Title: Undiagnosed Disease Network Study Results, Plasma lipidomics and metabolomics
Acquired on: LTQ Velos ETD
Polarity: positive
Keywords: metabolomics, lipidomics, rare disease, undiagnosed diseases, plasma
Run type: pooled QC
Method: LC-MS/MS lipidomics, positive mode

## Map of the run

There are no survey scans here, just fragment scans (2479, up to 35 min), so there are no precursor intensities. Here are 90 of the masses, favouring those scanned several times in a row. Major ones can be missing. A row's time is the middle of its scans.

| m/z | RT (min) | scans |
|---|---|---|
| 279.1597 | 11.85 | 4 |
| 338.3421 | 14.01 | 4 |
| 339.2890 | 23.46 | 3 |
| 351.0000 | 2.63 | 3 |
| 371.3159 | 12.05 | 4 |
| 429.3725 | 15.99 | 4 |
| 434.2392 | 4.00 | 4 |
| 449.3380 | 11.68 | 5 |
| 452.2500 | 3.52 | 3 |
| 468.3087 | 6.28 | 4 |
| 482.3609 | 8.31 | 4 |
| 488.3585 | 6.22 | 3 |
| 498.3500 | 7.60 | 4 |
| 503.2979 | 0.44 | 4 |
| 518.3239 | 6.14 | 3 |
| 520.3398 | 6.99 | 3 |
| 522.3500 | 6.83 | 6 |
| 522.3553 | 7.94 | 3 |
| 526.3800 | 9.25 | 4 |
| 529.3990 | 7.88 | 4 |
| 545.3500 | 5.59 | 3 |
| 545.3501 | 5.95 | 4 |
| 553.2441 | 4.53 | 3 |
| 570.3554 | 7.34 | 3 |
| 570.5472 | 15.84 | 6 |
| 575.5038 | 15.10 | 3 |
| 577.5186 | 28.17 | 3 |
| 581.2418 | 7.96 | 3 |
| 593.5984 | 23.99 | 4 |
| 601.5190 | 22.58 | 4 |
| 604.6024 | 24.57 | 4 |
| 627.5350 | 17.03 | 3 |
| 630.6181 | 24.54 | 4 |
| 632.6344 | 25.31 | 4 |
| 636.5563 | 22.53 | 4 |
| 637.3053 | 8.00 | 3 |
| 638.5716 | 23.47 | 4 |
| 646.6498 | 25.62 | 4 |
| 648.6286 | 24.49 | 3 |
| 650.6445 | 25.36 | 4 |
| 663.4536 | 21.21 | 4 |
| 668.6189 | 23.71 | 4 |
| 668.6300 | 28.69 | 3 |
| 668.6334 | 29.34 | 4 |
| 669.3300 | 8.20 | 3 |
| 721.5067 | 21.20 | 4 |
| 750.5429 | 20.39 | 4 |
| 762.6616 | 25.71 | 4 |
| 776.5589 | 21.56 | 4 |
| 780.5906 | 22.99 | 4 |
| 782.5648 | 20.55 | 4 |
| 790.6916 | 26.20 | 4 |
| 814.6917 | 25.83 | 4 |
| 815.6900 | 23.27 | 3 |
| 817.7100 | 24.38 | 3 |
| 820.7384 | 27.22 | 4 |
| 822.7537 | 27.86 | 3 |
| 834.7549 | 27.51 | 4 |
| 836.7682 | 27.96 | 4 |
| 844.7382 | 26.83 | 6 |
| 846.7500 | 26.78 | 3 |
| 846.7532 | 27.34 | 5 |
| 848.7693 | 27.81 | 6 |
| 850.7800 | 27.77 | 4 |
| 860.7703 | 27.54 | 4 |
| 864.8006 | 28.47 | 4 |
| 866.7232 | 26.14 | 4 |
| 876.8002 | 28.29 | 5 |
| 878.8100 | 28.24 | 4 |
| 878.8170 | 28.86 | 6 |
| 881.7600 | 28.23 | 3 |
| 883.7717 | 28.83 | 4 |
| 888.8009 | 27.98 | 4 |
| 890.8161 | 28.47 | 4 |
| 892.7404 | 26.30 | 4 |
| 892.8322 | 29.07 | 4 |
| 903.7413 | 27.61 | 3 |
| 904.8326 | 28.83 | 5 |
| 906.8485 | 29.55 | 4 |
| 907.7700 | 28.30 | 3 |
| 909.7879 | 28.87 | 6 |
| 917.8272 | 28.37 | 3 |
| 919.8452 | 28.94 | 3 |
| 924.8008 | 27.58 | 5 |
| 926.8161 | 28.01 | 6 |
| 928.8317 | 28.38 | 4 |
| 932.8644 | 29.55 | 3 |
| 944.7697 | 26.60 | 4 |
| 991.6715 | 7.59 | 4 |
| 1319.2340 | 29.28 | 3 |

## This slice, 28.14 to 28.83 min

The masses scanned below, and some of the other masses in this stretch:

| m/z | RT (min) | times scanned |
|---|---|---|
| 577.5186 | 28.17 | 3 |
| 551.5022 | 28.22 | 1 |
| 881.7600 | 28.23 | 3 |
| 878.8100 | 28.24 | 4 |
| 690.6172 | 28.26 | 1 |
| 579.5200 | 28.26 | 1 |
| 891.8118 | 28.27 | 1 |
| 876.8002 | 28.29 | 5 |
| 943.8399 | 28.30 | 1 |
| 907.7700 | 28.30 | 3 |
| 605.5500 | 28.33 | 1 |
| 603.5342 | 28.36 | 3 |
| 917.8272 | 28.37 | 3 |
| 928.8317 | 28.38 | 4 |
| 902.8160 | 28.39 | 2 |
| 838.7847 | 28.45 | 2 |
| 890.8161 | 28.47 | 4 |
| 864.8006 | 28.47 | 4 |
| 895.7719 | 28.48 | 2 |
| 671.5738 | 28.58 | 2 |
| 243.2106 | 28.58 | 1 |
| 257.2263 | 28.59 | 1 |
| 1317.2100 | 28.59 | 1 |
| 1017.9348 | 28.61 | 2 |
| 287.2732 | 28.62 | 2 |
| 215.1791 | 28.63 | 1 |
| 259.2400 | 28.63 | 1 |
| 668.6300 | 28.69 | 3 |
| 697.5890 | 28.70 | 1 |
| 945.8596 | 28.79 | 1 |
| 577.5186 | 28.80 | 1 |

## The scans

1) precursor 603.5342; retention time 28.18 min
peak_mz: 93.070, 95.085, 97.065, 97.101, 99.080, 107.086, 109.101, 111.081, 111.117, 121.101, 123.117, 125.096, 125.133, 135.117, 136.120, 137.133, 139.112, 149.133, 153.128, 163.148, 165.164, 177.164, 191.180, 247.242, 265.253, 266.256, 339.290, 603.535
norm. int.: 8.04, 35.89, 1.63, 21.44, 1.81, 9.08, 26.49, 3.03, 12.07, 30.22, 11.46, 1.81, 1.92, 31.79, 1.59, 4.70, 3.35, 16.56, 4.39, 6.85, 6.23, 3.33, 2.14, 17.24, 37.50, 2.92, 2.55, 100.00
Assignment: Composition C39H71O4+; not identified further. Class: Glycerolipids.
Peaks:
- 93.070 = C7H9+
- 95.085 = C7H11+
- 97.065 = C6H9O+
- 97.101 = C7H13+
- 99.080 = C6H11O+
- 107.086 = C8H11+
- 109.101 = C8H13+
- 111.081 = C7H11O+
- 111.117 = C8H15+
- 121.101 = C9H13+
- 123.117 = C9H15+
- 125.096 = C8H13O+
- 125.133 = C9H17+
- 135.117 = C10H15+
- 137.133 = C10H17+
- 139.112 = C9H15O+
- 149.133 = C11H17+
- 153.128 = C10H17O+
- 163.148 = C12H19+
- 165.164 = C12H21+
- 177.164 = C13H21+
- 191.180 = C14H23+
- 247.242 = C18H31+
- 265.253 = C18H33O+
- 339.290 = C21H39O3+
- 603.535 = C39H71O4+ (precursor)

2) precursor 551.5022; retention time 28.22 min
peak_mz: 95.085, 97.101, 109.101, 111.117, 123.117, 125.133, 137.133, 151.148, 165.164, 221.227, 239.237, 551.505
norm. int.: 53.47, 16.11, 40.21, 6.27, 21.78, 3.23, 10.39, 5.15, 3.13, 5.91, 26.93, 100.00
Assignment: Composition C35H67O4+; not identified further. Class: Glycerolipids.
Peaks:
- 95.085 = C7H11+
- 97.101 = C7H13+
- 109.101 = C8H13+
- 111.117 = C8H15+
- 123.117 = C9H15+
- 125.133 = C9H17+
- 137.133 = C10H17+
- 151.148 = C11H19+
- 165.164 = C12H21+
- 221.227 = C16H29+
- 239.237 = C16H31O+
- 551.505 = C35H67O4+ (precursor)

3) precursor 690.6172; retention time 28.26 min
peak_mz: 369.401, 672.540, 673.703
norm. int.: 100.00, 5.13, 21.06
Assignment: Best ion formula, uncertain: C47H80NO2+. This scan alone may not settle the call. Some main peaks are unassigned, so the spectrum may be mixed.

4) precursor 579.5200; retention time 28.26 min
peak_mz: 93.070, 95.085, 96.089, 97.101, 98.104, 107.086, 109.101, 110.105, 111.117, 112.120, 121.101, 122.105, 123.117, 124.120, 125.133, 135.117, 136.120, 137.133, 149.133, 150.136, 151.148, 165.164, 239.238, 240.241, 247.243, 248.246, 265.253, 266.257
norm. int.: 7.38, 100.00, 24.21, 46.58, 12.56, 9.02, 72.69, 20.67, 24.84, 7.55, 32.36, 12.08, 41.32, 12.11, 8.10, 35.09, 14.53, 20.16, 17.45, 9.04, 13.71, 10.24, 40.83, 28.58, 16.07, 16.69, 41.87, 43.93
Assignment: Small ions: 165.164 C12H21+, 151.148 C11H19+, 149.133 C11H17+, 137.133 C10H17+, 135.117 C10H15+, 125.133 C9H17+, 123.117 C9H15+, 121.101 C9H13+, 111.117 C8H15+, 109.101 C8H13+, 107.086 C8H11+, 97.101 C7H13+, 95.085 C7H11+, 93.070 C7H9+. No formula scored well. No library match.

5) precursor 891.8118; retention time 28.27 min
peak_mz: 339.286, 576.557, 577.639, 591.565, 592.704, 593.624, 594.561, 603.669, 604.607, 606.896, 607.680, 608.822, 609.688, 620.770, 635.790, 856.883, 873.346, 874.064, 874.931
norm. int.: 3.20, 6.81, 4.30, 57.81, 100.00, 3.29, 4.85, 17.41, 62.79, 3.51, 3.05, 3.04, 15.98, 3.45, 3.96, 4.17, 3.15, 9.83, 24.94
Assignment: Best ion formula, uncertain: C55H107N2O6+. This ion alone may not settle the call.

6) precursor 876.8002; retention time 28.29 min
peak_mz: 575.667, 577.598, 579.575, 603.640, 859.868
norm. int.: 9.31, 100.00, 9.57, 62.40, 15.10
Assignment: Composition C55H106NO6+; not identified further. This scan alone may not settle the call.

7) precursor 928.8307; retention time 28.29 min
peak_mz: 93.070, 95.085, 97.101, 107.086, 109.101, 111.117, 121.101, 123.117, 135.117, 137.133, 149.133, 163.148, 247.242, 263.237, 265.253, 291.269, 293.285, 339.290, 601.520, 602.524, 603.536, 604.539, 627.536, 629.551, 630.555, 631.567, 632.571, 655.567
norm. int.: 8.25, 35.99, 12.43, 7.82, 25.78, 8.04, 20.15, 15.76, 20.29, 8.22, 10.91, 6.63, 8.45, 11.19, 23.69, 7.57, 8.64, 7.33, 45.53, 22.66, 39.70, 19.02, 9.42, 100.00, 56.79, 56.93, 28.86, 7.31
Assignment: [M+NH4]+ of TG 56:4, C59H106O6 (rule-based lipid annotation). Sum composition; the individual chains are not resolved.
Peaks:
- 93.070 = C7H9+
- 95.085 = C7H11+
- 97.101 = C7H13+
- 107.086 = C8H11+
- 109.101 = C8H13+
- 111.117 = C8H15+
- 121.101 = C9H13+
- 123.117 = C9H15+
- 135.117 = C10H15+
- 137.133 = C10H17+
- 149.133 = C11H17+
- 163.148 = C12H19+
- 247.242 = C18H31+
- 263.237 = C18H31O+
- 265.253 = C18H33O+
- 291.269 = C20H35O+
- 293.285 = C20H37O+
- 339.290 = C21H39O3+
- 601.520 = C39H69O4+
- 603.536 = C39H71O4+
- 627.536 = C41H71O4+
- 629.551 = C41H73O4+
- 631.567 = C41H75O4+
- 632.571 = C41H76O4+•
- 655.567 = C43H75O4+

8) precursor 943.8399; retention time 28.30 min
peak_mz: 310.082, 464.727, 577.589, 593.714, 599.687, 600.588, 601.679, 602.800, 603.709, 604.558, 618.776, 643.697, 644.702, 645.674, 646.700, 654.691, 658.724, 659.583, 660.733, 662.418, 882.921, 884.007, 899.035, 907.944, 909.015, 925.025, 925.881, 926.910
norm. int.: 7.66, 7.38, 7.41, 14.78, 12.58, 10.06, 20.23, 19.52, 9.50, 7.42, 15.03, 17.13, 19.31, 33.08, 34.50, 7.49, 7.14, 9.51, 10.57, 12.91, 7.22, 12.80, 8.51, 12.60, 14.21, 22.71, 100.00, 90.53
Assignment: Best ion formula, uncertain: C59H111N2O6+. This ion alone may not settle the call.

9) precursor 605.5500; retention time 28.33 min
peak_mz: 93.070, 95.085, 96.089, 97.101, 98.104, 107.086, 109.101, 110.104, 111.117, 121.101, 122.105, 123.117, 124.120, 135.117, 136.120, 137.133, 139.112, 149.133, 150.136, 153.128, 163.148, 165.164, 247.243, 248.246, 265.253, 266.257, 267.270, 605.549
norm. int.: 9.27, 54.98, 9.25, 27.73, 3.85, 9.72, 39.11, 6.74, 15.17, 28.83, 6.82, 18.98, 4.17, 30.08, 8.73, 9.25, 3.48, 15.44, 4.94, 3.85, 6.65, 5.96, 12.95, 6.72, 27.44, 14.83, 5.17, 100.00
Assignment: Composition C39H73O4+; not identified further.
Peaks:
- 93.070 = C7H9+
- 95.085 = C7H11+
- 97.101 = C7H13+
- 107.086 = C8H11+
- 109.101 = C8H13+
- 111.117 = C8H15+
- 121.101 = C9H13+
- 123.117 = C9H15+
- 135.117 = C10H15+
- 137.133 = C10H17+
- 139.112 = C9H15O+
- 149.133 = C11H17+
- 153.128 = C10H17O+
- 163.148 = C12H19+
- 165.164 = C12H21+
- 247.243 = C18H31+
- 265.253 = C18H33O+
- 605.549 = C39H73O4+ (precursor)

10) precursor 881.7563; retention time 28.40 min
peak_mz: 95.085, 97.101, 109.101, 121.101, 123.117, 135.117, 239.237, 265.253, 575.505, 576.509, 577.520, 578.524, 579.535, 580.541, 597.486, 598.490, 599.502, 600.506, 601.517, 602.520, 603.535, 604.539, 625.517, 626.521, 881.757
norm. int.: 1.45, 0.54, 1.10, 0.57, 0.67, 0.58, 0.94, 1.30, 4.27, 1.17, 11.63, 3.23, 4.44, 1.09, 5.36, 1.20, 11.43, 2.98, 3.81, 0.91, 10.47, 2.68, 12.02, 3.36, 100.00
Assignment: Ion C55H102NaO6+, likely [M+Na]+ of C55H102O6; structure open. Class: Glycerolipids.
Peaks:
- 95.085 = C7H11+
- 97.101 = C7H13+
- 109.101 = C8H13+
- 121.101 = C9H13+
- 123.117 = C9H15+
- 135.117 = C10H15+
- 239.237 = C16H31O+
- 265.253 = C18H33O+
- 575.505 = C37H67O4+
- 597.486 = C37H66NaO4+
- 625.517 = C39H70NaO4+
- 881.757 = C55H102NaO6+ (precursor)

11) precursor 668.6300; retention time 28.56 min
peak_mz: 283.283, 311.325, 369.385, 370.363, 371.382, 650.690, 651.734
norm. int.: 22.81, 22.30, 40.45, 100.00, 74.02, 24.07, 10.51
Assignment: Best ion formula, uncertain: C45H82NO2+. This scan alone may not settle the call. Some main peaks are unassigned, so the spectrum may be mixed.

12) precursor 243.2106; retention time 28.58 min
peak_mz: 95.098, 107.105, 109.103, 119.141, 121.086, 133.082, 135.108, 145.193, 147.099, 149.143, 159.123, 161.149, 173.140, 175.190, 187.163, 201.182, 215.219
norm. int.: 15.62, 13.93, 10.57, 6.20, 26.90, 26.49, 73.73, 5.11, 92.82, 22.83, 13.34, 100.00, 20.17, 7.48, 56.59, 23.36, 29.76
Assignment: Composition C18H27+; not identified further. This scan alone may not settle the call. Some main peaks are unassigned, so the spectrum may be mixed.

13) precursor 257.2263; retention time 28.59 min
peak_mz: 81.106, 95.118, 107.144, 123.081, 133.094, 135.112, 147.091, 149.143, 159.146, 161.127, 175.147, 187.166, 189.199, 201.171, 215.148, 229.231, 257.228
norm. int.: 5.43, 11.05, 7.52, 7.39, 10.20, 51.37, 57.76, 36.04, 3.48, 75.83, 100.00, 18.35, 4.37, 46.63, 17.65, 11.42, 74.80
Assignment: Losses from the precursor: CO to 229.231. No formula scored well. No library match.

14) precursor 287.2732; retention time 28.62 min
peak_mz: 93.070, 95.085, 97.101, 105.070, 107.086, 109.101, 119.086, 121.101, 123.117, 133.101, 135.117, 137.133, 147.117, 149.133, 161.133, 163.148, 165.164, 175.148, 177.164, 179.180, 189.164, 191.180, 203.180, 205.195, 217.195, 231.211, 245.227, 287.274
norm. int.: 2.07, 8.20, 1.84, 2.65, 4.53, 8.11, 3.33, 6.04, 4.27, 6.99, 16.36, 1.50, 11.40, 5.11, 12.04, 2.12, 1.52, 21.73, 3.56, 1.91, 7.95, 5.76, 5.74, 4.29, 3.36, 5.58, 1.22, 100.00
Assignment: Composition C21H35+; not identified further.
Peaks:
- 93.070 = C7H9+
- 95.085 = C7H11+
- 97.101 = C7H13+
- 105.070 = C8H9+
- 107.086 = C8H11+
- 109.101 = C8H13+
- 119.086 = C9H11+
- 121.101 = C9H13+
- 123.117 = C9H15+
- 133.101 = C10H13+
- 135.117 = C10H15+
- 137.133 = C10H17+
- 147.117 = C11H15+
- 149.133 = C11H17+
- 161.133 = C12H17+
- 163.148 = C12H19+
- 165.164 = C12H21+
- 175.148 = C13H19+
- 177.164 = C13H21+
- 179.180 = C13H23+
- 189.164 = C14H21+
- 191.180 = C14H23+
- 203.180 = C15H23+
- 205.195 = C15H25+
- 217.195 = C16H25+
- 231.211 = C17H27+
- 245.227 = C18H29+
- 287.274 = C21H35+ (precursor)

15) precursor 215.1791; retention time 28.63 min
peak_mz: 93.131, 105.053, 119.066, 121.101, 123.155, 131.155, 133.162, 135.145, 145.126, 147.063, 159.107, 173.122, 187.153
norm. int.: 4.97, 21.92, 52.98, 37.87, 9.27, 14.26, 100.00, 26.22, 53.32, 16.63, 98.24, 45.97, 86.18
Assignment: Small ions: 121.101 C9H13+. No formula scored well. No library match.

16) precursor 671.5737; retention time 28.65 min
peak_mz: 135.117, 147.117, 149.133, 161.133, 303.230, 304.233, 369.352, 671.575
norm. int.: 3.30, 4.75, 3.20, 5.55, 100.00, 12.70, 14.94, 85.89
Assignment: A weak lead: CE 18:2, C45H76O2, [M+Na]+.
Peaks:
- 147.117 = C11H15+
- 161.133 = C12H17+
- 303.230 = C18H32NaO2+
- 369.352 = C27H45+
- 671.575 = C45H76NaO2+ (precursor)

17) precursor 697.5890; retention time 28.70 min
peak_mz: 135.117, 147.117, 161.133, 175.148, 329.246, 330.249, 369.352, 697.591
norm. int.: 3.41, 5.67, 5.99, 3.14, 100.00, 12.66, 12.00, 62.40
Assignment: Ion C47H78NaO2+, likely [M+Na]+ of C47H78O2; structure open.
Peaks:
- 147.117 = C11H15+
- 161.133 = C12H17+
- 329.246 = C20H34NaO2+
- 369.352 = C27H45+
- 697.591 = C47H78NaO2+ (precursor)

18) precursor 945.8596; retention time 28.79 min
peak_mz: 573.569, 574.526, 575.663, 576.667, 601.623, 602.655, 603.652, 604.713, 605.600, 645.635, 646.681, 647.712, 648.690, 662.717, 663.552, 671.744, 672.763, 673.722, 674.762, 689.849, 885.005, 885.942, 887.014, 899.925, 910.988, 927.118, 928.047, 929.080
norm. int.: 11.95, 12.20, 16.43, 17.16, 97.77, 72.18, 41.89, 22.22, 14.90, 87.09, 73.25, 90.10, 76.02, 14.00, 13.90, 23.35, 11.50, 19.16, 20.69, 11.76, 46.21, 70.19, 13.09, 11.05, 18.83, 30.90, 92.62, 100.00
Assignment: Best ion formula, uncertain: C59H113N2O6+. This ion alone may not settle the call.

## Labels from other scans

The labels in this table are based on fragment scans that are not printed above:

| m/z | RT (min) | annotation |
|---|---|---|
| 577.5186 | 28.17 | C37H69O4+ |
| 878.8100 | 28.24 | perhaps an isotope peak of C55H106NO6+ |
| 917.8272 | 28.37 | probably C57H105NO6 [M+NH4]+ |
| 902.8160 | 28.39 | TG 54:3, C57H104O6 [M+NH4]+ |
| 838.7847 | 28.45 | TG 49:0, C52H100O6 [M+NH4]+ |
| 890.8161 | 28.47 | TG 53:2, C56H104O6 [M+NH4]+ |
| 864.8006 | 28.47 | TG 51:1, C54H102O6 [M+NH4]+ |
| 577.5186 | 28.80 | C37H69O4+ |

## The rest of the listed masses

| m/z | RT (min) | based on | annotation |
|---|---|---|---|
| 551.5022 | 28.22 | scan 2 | C35H67O4+ |
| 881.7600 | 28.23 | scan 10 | probably C55H102O6 [M+Na]+ |
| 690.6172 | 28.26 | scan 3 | tentatively C47H80NO2+ (the spectrum may be mixed) |
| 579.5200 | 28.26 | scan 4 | unassigned |
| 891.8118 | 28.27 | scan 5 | tentatively C55H107N2O6+ |
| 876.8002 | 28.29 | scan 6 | probably C55H106NO6+ |
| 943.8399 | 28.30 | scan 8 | tentatively C59H111N2O6+ |
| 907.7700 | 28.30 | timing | probably [M+Na]+ of the molecule that gives 902.8160 (TG 54:3) |
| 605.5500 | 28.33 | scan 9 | C39H73O4+ |
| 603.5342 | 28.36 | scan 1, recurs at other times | C39H71O4+ (perhaps background, or a peak's tail) |
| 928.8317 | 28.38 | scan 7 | TG 56:4, C59H106O6 [M+NH4]+ |
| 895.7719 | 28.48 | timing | probably [M+Na]+ of the molecule that gives 890.8161 (TG 53:2) |
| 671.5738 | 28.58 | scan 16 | tentatively CE 18:2, C45H76O2 [M+Na]+ |
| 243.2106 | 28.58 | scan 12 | probably C18H27+ (the spectrum may be mixed) |
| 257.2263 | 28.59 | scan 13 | unassigned |
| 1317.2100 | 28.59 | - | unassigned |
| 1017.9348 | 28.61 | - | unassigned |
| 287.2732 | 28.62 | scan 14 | C21H35+ |
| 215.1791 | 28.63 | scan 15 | unassigned |
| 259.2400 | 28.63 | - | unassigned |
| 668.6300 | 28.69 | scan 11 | tentatively C45H82NO2+ (the spectrum may be mixed) |
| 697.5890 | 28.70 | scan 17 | probably C47H78O2 [M+Na]+ |
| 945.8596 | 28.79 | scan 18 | tentatively C59H113N2O6+ |

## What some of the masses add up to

- At 28.39 min, 2 masses probably come from one molecule, TG 54:3 (C57H104O6): 902.8160 [M+NH4]+ and 907.7700 [M+Na]+.
- At 28.47 min, 2 masses probably come from one molecule, TG 53:2 (C56H104O6): 890.8161 [M+NH4]+ and 895.7719 [M+Na]+.